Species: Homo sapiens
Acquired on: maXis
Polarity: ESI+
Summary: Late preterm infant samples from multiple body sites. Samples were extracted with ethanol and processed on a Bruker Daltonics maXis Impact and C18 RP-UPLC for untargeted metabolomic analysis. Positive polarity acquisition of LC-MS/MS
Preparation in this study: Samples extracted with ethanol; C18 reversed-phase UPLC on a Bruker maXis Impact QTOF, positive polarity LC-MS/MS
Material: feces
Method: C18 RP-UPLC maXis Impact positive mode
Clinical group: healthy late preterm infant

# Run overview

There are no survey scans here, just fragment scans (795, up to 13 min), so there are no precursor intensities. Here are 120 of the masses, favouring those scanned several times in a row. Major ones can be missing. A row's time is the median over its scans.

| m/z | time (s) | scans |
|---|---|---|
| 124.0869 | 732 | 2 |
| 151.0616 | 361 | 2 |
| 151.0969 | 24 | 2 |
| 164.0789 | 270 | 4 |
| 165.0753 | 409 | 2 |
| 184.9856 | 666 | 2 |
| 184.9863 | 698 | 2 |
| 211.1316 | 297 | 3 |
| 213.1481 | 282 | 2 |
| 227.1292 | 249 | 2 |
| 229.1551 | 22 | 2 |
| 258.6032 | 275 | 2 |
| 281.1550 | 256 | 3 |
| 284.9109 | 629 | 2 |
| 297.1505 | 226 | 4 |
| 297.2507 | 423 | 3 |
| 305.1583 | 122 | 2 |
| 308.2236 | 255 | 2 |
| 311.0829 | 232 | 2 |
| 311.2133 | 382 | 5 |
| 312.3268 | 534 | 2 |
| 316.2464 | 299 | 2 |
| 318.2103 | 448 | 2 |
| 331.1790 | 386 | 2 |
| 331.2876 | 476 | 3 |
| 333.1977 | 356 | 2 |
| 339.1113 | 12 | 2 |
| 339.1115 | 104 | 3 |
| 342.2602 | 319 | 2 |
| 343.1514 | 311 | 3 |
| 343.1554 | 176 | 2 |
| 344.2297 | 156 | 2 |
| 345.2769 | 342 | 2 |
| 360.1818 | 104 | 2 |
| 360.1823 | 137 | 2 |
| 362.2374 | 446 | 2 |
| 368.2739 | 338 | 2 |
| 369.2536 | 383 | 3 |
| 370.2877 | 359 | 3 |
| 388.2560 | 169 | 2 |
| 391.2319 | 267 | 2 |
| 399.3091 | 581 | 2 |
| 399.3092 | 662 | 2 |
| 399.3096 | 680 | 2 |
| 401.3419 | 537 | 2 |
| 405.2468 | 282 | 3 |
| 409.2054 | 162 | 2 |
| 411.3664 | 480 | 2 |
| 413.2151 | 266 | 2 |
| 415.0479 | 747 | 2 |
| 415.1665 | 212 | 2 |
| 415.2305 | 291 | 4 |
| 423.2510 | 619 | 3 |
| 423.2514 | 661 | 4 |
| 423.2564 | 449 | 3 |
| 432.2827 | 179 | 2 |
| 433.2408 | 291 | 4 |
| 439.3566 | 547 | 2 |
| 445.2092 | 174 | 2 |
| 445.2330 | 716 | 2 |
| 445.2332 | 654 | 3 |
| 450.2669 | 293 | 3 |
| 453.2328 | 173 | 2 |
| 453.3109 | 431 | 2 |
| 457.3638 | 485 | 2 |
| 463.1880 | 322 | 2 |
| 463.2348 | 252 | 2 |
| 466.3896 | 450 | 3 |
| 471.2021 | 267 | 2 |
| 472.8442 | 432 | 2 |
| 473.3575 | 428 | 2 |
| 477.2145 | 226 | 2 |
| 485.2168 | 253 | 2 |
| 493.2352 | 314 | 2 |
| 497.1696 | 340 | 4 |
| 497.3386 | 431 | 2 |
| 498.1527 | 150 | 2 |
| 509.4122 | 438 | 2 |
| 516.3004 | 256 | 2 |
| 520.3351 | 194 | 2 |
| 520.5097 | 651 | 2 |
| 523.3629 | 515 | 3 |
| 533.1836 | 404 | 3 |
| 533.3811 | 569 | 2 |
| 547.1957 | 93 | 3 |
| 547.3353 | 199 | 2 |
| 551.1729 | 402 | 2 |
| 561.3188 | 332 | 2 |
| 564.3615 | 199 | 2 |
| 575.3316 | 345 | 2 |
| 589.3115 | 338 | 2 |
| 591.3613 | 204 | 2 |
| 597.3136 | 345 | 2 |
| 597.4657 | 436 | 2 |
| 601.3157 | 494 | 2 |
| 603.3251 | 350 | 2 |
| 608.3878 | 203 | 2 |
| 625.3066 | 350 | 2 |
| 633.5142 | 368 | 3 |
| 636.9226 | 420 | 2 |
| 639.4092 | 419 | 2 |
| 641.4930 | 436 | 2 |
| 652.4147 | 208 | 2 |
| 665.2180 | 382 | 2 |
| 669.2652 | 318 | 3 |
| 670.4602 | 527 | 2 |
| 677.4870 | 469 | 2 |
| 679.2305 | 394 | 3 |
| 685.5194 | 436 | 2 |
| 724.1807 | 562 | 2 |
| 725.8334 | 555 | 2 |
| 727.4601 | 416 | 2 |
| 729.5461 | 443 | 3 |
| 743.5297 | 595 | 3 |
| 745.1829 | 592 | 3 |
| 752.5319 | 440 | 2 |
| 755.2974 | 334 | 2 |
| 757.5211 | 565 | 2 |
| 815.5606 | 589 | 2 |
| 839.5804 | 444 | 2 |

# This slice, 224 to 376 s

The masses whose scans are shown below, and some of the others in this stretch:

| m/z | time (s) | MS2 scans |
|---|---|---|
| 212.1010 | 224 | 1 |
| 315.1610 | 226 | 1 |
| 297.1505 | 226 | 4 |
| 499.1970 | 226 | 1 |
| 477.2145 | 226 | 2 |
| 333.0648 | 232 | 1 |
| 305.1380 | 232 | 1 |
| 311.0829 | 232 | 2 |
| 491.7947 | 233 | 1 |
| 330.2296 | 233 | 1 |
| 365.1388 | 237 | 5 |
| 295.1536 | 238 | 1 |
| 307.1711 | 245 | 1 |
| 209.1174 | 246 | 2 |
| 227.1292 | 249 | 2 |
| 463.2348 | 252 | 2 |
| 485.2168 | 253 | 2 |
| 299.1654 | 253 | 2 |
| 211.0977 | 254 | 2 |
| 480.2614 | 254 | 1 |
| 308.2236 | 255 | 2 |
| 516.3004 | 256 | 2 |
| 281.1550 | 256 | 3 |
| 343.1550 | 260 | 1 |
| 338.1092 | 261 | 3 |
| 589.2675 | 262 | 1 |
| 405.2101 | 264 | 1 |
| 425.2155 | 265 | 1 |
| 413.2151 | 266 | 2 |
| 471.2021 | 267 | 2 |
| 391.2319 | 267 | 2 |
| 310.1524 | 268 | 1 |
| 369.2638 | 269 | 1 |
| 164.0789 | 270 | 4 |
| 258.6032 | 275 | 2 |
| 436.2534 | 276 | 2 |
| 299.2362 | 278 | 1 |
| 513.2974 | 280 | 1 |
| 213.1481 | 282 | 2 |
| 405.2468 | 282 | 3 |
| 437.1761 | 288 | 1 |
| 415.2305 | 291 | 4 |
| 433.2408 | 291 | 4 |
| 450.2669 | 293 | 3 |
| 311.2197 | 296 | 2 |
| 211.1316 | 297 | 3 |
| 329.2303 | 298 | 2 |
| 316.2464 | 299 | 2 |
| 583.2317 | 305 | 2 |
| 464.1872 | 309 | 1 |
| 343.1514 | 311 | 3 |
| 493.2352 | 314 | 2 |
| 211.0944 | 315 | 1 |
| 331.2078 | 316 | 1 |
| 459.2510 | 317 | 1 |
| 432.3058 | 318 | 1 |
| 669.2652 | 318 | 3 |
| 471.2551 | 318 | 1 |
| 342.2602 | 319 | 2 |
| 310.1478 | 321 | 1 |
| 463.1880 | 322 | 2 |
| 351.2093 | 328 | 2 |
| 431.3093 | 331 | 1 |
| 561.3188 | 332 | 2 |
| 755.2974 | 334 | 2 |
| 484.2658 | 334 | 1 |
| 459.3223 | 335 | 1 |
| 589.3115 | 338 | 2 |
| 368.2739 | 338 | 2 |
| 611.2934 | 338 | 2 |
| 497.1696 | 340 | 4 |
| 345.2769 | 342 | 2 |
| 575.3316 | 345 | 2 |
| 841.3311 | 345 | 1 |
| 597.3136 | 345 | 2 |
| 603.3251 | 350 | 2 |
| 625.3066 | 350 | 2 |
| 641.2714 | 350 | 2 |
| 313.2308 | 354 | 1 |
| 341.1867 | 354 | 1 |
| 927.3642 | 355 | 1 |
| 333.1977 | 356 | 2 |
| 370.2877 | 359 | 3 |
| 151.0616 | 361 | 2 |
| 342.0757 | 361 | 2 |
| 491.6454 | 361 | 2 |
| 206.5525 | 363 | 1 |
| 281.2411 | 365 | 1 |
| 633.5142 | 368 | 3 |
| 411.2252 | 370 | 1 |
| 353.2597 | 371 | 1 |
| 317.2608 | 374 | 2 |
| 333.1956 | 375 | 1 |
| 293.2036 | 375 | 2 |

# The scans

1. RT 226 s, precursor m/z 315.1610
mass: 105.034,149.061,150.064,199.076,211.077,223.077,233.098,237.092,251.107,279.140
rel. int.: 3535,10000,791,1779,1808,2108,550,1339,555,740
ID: Composition C19H23O4+; not identified further. A better scan would help confirm this.
Fragment ions: m/z 105.034 C7H5O+; m/z 149.061 C9H9O2+; m/z 199.076 C13H11O2+; m/z 211.077 C14H11O2+; m/z 233.098 C17H13O+; m/z 237.092 C16H13O2+; m/z 251.107 C17H15O2+; m/z 279.140 C19H19O2+ (2 H2O lost)

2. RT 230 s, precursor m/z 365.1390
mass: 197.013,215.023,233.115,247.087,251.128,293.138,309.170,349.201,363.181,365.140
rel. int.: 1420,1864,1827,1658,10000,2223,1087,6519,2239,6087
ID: Best ion formula, uncertain: C20H22NaO5+. Another ion of the same compound would help confirm this.

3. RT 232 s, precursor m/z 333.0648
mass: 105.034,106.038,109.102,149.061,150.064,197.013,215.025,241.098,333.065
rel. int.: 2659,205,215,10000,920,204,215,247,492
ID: [M+Na]+ of C12H14N4O4S, probably Sulfadimethoxine, COc1cc(NS(=O)(=O)c2ccc(N)cc2)nc(OC)n1. Another ion of the same compound would help confirm this.
Fragment ions: m/z 105.034 C7H5O+; m/z 149.061 C9H9O2+; m/z 333.065 C12H14N4NaO4S+ (precursor)

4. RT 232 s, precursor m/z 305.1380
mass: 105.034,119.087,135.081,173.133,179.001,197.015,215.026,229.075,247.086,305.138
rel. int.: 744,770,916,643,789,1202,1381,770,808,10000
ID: Best ion formula, uncertain: C15H22NaO5+. A better scan would help confirm this.

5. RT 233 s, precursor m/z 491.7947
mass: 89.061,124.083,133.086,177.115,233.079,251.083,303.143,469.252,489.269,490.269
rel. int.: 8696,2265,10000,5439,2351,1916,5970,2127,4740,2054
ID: Small ions: 89.061 C4H9O2+. Possible markers: 89.061 (polyethylene glycol unit). Formula: undetermined. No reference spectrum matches.

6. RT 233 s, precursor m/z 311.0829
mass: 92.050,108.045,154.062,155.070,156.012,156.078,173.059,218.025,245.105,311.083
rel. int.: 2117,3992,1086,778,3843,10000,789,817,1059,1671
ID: Appears at about the same time as scan 3, and the two masses fit one molecule, C12H14N4O4S, as [M+Na]+ there and [M+H]+ here. [M+H]+ of C12H14N4O4S, probably Sulfadimethoxine, COc1cc(NS(=O)(=O)c2ccc(N)cc2)nc(OC)n1. Class: Benzene and substituted derivatives.
Fragment ions: m/z 92.050 C6H6N+ from *c1ccc(N)cc1; m/z 108.045 C6H6NO+; m/z 154.062 C6H8N3O2+ from *Nc1cc(OC)nc(OC)n1; m/z 156.012 C6H6NO2S+ from *S(=O)(=O)c1ccc(N)cc1; m/z 156.078 C6H10N3O2+ from *Nc1cc(OC)nc(OC)n1; m/z 218.025 C6H8N3O4S+ from *S(=O)(=O)Nc1cc(OC)nc(OC)n1; m/z 245.105 C12H13N4O2+ (H2O2S lost); m/z 311.083 C12H15N4O4S+ (precursor)
Structure candidates for C12H14N4O4S [M+H]+, most likely first: Sulfadimethoxine, COc1cc(NS(=O)(=O)c2ccc(N)cc2)nc(OC)n1 0.79; sulphamoprine, COc1cc(OC)nc(NS(=O)(=O)c2ccc(N)cc2)n1 0.09; Sulfadoxine, COc1ncnc(NS(=O)(=O)c2ccc(N)cc2)c1OC 0.05; other 0.07

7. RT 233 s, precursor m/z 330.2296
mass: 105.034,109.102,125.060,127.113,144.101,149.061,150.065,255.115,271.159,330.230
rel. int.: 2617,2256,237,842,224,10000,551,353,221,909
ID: Best ion formula, uncertain: C17H32NO5+.
Fragment ions: m/z 105.034 C7H5O+; m/z 109.102 C8H13+; m/z 127.113 C8H15O+; m/z 149.061 C9H9O2+; m/z 330.230 C17H32NO5+ (precursor)

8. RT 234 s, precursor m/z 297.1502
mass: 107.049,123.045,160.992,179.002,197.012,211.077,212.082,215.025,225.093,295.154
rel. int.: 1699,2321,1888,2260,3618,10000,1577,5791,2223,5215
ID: C19H21O3+; most likely C19H20O3 as [M+H]+. No structure assigned. A better scan would help confirm this.
Fragment ions: m/z 107.049 C7H7O+; m/z 123.045 C7H7O2+; m/z 211.077 C14H11O2+ (C5H10O lost); m/z 225.093 C15H13O2+ (C4H8O lost)
Structure candidates for C19H20O3 [M+H]+, most likely first: acerogenin C, O=C1CCCCc2ccc(O)c(c2)Oc2ccc(cc2)CC1 0.08; Acerogenin L, O=C1CCCCc2ccc(cc2)Oc2cc(ccc2O)CC1 0.07; other 0.85

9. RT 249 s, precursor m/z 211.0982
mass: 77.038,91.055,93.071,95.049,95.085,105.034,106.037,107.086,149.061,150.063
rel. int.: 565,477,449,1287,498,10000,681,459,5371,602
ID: C11H15O4+; most likely C11H14O4 as [M+H]+. No structure assigned.
Fragment ions: m/z 77.038 C6H5+; m/z 91.055 C7H7+; m/z 93.071 C7H9+; m/z 95.049 C6H7O+; m/z 95.085 C7H11+; m/z 105.034 C7H5O+; m/z 107.086 C8H11+; m/z 149.061 C9H9O2+ (C2H6O2 lost)
Structure candidates for C11H14O4 [M+H]+, most likely first: 2-(2-Hydroxyethoxy)ethyl benzoate, O=C(OCCOCCO)c1ccccc1 0.17; 2-(methoxymethoxy)ethyl benzoate, COCOCCOC(=O)c1ccccc1 0.05; other 0.78

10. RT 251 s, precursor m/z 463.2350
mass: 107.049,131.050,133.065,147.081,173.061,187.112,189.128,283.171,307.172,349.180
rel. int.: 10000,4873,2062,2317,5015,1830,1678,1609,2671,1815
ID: Putatively 2-[1,7-bis(4-hydroxyphenyl)heptan-3-yloxy]-6-(hydroxymethyl)oxane-3,4,5-triol (C25H34O8, [M+H]+): OCC1OC(OC(CCCCc2ccc(O)cc2)CCc2ccc(O)cc2)C(O)C(O)C1O Stereochemistry is not determined.
Fragment ions: m/z 107.049 C7H7O+; m/z 131.050 C9H7O+; m/z 133.065 C9H9O+; m/z 147.081 C10H11O+; m/z 173.061 C11H9O2+; m/z 187.112 C13H15O+; m/z 189.128 C13H17O+; m/z 283.171 C19H23O2+; m/z 349.180 C23H25O3+

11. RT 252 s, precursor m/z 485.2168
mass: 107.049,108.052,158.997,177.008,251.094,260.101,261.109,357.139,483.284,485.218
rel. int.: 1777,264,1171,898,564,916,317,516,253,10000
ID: Comes out with scan 10, and the two masses fit one molecule, C25H34O8, as [M+H]+ there and [M+Na]+ here. Without that clue: [M+Na]+ of C25H34O8; a weak lead is OCC1OC(OC(CCCCc2ccc(O)cc2)CCc2ccc(O)cc2)C(O)C(O)C1O or something close to it.
Fragment ions: m/z 107.049 C7H7O+; m/z 251.094 C13H15O5+; m/z 261.109 C13H18NaO4+; m/z 485.218 C25H34NaO8+ (precursor)
Structure candidates for C25H34O8 [M+Na]+, most likely first: OCC1OC(OC(CCCCc2ccc(O)cc2)CCc2ccc(O)cc2)C(O)C(O)C1O 0.47; other 0.53

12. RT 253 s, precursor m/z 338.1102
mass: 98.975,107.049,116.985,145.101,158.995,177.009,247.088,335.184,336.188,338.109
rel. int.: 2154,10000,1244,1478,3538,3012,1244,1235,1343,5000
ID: Formula: undetermined. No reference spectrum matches.

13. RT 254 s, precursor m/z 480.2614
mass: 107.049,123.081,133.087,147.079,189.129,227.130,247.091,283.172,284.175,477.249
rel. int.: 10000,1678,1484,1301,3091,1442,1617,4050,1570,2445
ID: Comes out with scan 10, and together they fit one molecule, C25H34O8, as [M+H]+ there and [M+NH4]+ here. From this scan alone: [M+NH4]+ of C25H34O8; probably OCC1OC(OC(CCCCc2ccc(O)cc2)CCc2ccc(O)cc2)C(O)C(O)C1O or a near isomer.
Fragment ions: m/z 107.049 C7H7O+; m/z 123.081 C8H11O+; m/z 133.087 C6H13O3+; m/z 147.079 C10H11O+; m/z 189.129 C13H17O+; m/z 227.130 C12H19O4+; m/z 283.172 C19H23O2+
Structure candidates for C25H34O8 [M+NH4]+, most likely first: OCC1OC(OC(CCCCc2ccc(O)cc2)CCc2ccc(O)cc2)C(O)C(O)C1O 0.40; OCC1OC(Oc2ccc(CCCCC(O)CCc3ccc(O)cc3)cc2)C(O)C(O)C1O 0.04; other 0.56

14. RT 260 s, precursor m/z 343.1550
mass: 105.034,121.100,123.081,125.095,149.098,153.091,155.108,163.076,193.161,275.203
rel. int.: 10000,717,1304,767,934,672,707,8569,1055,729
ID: [M+H]+ of C20H22O5; a weak lead is Di(propylene glycol) dibenzoate, CC(COCC(C)OC(=O)c1ccccc1)OC(=O)c1ccccc1 or something close to it.
Fragment ions: m/z 105.034 C7H5O+; m/z 121.100 C9H13+; m/z 123.081 C8H11O+; m/z 149.098 C10H13O+; m/z 153.091 C9H13O2+; m/z 155.108 C9H15O2+; m/z 163.076 C10H11O2+
Structure candidates for C20H22O5 [M+H]+, most likely first: Di(propylene glycol) dibenzoate, CC(COCC(C)OC(=O)c1ccccc1)OC(=O)c1ccccc1 0.40; 3-(3-benzoyloxypropoxy)propyl benzoate, O=C(OCCCOCCCOC(=O)c1ccccc1)c1ccccc1 0.21; 2-(2-benzoyloxypropoxy)propyl benzoate, CC(COC(=O)c1ccccc1)OCC(C)OC(=O)c1ccccc1 0.14; 2-(1-benzoyloxypropan-2-yloxy)propyl benzoate, CC(COC(=O)c1ccccc1)OC(C)COC(=O)c1ccccc1 0.05; other 0.20

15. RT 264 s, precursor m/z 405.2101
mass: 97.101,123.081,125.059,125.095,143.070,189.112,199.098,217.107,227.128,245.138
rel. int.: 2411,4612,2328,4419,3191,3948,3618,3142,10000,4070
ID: Best ion formula, uncertain: C19H33O9+.
Fragment ions: m/z 97.101 C7H13+; m/z 123.081 C8H11O+; m/z 125.059 C7H9O2+; m/z 125.095 C8H13O+; m/z 143.070 C7H11O3+; m/z 189.112 C9H17O4+; m/z 199.098 C10H15O4+; m/z 217.107 C10H17O5+; m/z 227.128 C12H19O4+; m/z 245.138 C12H21O5+

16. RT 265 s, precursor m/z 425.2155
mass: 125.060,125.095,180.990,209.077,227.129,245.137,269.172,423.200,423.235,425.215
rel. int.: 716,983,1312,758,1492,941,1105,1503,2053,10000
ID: Formula: undetermined. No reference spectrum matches.

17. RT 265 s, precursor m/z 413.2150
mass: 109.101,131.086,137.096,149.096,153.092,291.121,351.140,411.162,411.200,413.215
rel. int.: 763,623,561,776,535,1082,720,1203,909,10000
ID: Best ion formula, uncertain: C20H33N2O5S+. A better scan would help confirm this.
Fragment ions: m/z 109.101 C8H13+; m/z 131.086 C10H11+; m/z 137.096 C9H13O+; m/z 149.096 C10H13O+; m/z 153.092 C9H13O2+; m/z 291.121 C16H19O5+; m/z 351.140 C17H23N2O4S+; m/z 413.215 C20H33N2O5S+ (precursor)

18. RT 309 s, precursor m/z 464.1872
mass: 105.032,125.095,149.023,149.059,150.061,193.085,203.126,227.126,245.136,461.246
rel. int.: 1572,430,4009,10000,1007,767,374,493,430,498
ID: C23H30NO9+; most likely C23H26O9 as [M+NH4]+. No structure assigned. A better scan would help confirm this.
Fragment ions: m/z 105.032 C7H5O+; m/z 125.095 C8H13O+; m/z 149.023 C8H5O3+; m/z 149.059 C9H9O2+; m/z 193.085 C11H13O3+; m/z 227.126 C12H19O4+
Structure candidates for C23H26O9 [M+NH4]+, most likely first: O=C(OCCOCCOC(=O)c1ccccc1C(=O)OCCOCCO)c1ccccc1 (in silico) 0.07; O=C(OCCOCCOCCOCCOC(=O)c1ccccc1C(=O)O)c1ccccc1 (in silico) 0.06; other 0.87

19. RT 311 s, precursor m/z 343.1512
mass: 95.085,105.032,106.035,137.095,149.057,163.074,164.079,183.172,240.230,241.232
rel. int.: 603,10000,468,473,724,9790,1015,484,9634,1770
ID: Composition C20H23O5+; not identified further. A better scan would help confirm this.

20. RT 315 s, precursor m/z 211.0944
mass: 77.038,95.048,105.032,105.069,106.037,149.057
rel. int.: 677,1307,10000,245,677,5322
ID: Best ion formula, uncertain: C9H16NaO4+. May be an in-source fragment.
Fragment ions: m/z 105.032 C5H6NaO+; m/z 149.057 C7H10NaO2+ (C2H6O2 lost)

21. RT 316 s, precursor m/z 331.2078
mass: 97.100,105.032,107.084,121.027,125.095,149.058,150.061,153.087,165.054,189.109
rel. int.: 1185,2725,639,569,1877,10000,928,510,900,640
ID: Best ion formula, uncertain: C13H27N6O4+. The call may need more than this one scan.
Fragment ions: m/z 97.100 C7H13+; m/z 107.084 C3H11N2O2+

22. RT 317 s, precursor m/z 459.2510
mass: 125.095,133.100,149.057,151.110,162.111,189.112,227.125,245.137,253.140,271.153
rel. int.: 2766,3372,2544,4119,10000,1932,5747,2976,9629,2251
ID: Formula: undetermined. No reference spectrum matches.

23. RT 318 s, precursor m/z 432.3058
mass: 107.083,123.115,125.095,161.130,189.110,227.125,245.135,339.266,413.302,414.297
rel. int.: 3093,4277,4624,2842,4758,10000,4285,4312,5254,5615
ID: Mass differences fit H2O to 414.297. Formula: undetermined. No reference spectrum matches.

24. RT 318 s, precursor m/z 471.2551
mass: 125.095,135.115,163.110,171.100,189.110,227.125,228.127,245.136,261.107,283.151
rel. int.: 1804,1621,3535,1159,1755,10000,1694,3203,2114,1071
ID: Best ion formula, uncertain: C20H35N6O7+. The call may need more than this one scan.
Fragment ions: m/z 163.110 C6H15N2O3+; m/z 245.136 C8H17N6O3+; m/z 261.107 C10H17N2O6+

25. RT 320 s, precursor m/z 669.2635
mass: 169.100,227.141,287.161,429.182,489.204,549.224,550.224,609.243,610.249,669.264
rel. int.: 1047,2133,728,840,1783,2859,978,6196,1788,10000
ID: Mass differences fit C2H4O2 to 609.243, C6H12O6 to 489.204. Formula: undetermined. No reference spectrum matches.

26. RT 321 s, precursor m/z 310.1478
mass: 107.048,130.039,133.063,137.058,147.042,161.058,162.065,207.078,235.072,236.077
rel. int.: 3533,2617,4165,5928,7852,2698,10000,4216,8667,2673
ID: Likely calcium adduct ion: CaC12H30O4S+.

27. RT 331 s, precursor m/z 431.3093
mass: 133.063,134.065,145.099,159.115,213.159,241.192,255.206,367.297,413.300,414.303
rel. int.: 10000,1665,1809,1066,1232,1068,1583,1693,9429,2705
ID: Best ion formula, uncertain: C22H43N2O6+. The call may need more than this one scan.
Fragment ions: m/z 133.063 C4H9N2O3+; m/z 145.099 C6H13N2O2+; m/z 159.115 C7H15N2O2+; m/z 213.159 C11H21N2O2+; m/z 241.192 C13H25N2O2+; m/z 255.206 C14H27N2O2+; m/z 367.297 C21H39N2O3+ (CH2O2 + H2O lost); m/z 413.300 C22H41N2O5+ (H2O lost)
Structure candidates for C22H42N2O6 [M+H]+, most likely first: N-3-hydroxy-13-methyl-hexadecanoyl glycyl-serine, CC(C)CCCCCCCCCCCC(O)CC(=O)NCC(=O)NC(CO)C(=O)O 0.22; CCCC(C)CCCCCCCCCC(O)CC(=O)NCC(=O)NC(CO)C(=O)O 0.04; CCCCCCCCCCCCCCC(O)CC(=O)NCC(=O)NC(CO)C(=O)O (in silico) 0.04; other 0.70

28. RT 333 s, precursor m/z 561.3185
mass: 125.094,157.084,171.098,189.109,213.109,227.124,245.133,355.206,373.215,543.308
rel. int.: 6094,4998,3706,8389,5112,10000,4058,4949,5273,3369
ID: Best ion formula, uncertain: C33H46NaO6+. Another ion of the same compound would help confirm this.
Fragment ions: m/z 125.094 C6H14NaO+; m/z 157.084 C6H14NaO3+; m/z 171.098 C7H16NaO3+; m/z 213.109 C9H18NaO4+; m/z 227.124 C10H20NaO4+; m/z 355.206 C24H28NaO+; m/z 543.308 C33H44NaO5+ (H2O lost)

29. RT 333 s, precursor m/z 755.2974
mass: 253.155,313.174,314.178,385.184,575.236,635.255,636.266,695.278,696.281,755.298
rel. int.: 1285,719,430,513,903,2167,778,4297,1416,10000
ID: Mass differences fit C2H4O2 to 695.278, C6H12O6 to 575.236. Formula: undetermined. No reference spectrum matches.

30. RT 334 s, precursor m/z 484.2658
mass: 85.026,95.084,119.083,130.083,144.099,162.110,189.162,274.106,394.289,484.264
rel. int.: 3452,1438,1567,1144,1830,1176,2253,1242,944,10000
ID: Formula: undetermined. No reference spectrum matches.

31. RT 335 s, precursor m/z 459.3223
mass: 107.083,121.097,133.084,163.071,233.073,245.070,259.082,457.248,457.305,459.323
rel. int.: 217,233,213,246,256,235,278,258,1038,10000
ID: Tentative formulas, best first: C27H43N2O4+, score 0.31. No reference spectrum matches.

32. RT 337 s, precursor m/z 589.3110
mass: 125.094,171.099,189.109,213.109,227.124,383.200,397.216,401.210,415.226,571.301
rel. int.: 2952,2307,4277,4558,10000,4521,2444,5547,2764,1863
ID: Mass differences fit H2O to 571.301. Formula: undetermined. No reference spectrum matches.

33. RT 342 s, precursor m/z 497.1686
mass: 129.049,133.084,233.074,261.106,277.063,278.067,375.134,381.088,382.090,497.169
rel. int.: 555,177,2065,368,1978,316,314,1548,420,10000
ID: Best ion formula, uncertain: C21H30NaO12+. The call may need more than this one scan.

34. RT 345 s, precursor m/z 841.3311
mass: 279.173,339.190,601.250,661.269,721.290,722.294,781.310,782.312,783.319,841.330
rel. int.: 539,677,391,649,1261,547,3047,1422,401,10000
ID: Mass differences fit C2H4O2 to 781.310, C6H12O6 to 661.269. Formula: undetermined. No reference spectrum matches.

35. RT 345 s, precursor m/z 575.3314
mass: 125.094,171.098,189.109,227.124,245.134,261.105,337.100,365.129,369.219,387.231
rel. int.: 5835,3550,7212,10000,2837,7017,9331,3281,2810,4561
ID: Formula: undetermined. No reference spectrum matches.

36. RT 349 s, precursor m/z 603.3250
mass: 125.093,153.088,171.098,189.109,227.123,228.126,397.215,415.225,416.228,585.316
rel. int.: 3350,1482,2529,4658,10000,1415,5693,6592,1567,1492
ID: Mass differences fit H2O to 585.316. Formula: undetermined. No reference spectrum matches.

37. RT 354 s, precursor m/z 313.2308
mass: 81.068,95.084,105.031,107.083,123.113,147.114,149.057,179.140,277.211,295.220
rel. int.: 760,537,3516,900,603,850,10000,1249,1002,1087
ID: Mass differences fit H2O to 295.220, 2 H2O to 277.211. Formula: undetermined. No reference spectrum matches.

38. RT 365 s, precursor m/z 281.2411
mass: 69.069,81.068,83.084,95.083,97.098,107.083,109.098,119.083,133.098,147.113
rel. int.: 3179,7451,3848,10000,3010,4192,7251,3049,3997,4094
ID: Small ions: 69.069 C5H9+. Formula: undetermined. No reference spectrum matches.

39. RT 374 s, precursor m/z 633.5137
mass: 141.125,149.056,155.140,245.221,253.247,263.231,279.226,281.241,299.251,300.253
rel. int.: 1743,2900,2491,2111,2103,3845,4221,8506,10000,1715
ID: Formula: undetermined. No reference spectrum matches.

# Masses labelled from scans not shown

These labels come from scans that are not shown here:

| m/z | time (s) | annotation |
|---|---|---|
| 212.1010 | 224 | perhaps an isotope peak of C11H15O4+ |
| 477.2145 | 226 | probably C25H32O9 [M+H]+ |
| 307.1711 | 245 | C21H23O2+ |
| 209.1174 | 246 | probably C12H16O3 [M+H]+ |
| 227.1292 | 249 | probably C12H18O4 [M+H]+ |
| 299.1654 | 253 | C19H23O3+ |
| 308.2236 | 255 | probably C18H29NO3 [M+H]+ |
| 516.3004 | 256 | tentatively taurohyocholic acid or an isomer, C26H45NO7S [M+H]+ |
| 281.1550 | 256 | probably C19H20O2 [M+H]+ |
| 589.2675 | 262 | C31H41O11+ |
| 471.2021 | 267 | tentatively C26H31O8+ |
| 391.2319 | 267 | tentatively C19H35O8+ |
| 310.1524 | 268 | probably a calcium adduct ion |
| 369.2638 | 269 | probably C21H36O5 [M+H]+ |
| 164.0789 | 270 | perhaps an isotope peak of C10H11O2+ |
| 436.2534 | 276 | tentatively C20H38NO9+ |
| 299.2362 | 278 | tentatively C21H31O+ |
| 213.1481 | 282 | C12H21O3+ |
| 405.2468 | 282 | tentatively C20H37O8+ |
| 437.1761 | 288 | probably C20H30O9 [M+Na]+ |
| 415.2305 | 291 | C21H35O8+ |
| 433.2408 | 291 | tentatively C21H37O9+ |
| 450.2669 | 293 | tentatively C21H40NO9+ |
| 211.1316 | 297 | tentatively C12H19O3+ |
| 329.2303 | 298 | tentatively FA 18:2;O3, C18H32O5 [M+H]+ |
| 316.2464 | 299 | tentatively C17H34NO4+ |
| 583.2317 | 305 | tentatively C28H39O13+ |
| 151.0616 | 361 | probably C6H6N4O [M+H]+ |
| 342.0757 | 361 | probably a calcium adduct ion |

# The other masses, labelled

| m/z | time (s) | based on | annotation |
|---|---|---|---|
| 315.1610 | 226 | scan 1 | probably C19H23O4+ |
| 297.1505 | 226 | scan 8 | probably C19H20O3 [M+H]+ |
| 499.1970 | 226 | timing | probably [M+Na]+ of the molecule that gives 477.2145 (C25H32O9) |
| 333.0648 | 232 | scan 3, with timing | probably [M+Na]+ of the molecule that gives 311.0829 (likely Sulfadimethoxine), often an added standard |
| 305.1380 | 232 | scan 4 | tentatively C15H22NaO5+ |
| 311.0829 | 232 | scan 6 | likely Sulfadimethoxine, C12H14N4O4S [M+H]+, often an added standard |
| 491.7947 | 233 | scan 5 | unknown |
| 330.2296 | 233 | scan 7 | tentatively C17H32NO5+ |
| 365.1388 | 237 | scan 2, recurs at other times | tentatively C20H22NaO5+ (perhaps background, or a peak's tail) |
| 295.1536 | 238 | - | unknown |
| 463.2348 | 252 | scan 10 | putatively 2-[1,7-bis(4-hydroxyphenyl)heptan-3-yloxy]-6-(hydroxymethyl)oxane-3,4,5-triol or an isomer, C25H34O8 [M+H]+ |
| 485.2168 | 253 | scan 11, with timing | tentatively OCC1OC(OC(CCCCc2ccc(O)cc2)CCc2ccc(O)cc2)C(O)C(O)C1O or an isomer, C25H34O8 [M+Na]+, though it may just be [M+Na]+ of the molecule that gives 463.2348 (C25H34O8) |
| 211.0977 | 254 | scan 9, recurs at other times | probably C11H14O4 [M+H]+ (perhaps background, or a peak's tail) |
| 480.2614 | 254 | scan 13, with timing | likely OCC1OC(OC(CCCCc2ccc(O)cc2)CCc2ccc(O)cc2)C(O)C(O)C1O or an isomer, C25H34O8 [M+NH4]+, though it may just be [M+NH4]+ of the molecule that gives 463.2348 (C25H34O8) |
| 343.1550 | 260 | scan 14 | tentatively Di(propylene glycol) dibenzoate or an isomer, C20H22O5 [M+H]+, usually a lab contaminant |
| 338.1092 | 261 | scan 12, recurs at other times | unknown (perhaps background, or a peak's tail) |
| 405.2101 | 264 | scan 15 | tentatively C19H33O9+ |
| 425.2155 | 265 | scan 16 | unknown |
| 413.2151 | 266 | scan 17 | tentatively C20H33N2O5S+ |
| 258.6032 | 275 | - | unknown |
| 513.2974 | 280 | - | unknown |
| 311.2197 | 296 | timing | probably [M+H-H2O]+ of the molecule that gives 329.2303 (tentatively FA 18:2;O3) |
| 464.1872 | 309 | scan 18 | probably C23H26O9 [M+NH4]+ |
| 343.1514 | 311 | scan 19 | probably C20H23O5+ |
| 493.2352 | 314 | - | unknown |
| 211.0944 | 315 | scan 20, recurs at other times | tentatively C9H16NaO4+ (perhaps background, or a peak's tail) |
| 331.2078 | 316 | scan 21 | tentatively C13H27N6O4+ |
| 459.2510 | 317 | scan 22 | unknown |
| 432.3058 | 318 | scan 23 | unknown |
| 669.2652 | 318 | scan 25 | unknown |
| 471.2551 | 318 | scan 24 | tentatively C20H35N6O7+ |
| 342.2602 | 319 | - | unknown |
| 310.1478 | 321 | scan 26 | probably a calcium adduct ion |
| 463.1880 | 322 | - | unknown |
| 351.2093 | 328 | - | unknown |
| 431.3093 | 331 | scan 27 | tentatively C22H43N2O6+ |
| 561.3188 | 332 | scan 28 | tentatively C33H46NaO6+ |
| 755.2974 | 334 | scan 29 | unknown |
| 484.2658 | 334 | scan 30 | unknown |
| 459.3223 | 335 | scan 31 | unknown |
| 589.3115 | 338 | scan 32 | unknown |
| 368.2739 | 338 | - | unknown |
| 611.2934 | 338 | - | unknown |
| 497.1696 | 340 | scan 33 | tentatively C21H30NaO12+ |
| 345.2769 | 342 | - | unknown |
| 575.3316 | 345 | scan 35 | unknown |
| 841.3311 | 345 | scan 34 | unknown |
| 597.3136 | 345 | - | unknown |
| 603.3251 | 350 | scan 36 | unknown |
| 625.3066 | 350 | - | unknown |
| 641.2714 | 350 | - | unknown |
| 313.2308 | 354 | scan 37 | unknown |
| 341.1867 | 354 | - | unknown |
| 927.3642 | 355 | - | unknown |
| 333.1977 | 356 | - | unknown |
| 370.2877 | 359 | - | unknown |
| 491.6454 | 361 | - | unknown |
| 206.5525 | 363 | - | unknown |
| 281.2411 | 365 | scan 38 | unknown |
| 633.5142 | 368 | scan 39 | unknown |
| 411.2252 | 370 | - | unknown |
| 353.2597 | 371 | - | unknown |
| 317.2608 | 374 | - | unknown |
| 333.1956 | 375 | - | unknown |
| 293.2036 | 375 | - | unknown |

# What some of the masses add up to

- At 226 s, 2 masses probably come from one molecule, C25H32O9: 477.2145 [M+H]+ and 499.1970 [M+Na]+.
- At 232 s, 2 masses probably come from one molecule, likely Sulfadimethoxine (C12H14N4O4S), often an added standard: 311.0829 [M+H]+ and 333.0648 [M+Na]+.
- At 298 s, 2 masses probably come from one molecule, tentatively FA 18:2;O3 (C18H32O5): 329.2303 [M+H]+ and 311.2197 [M+H-H2O]+.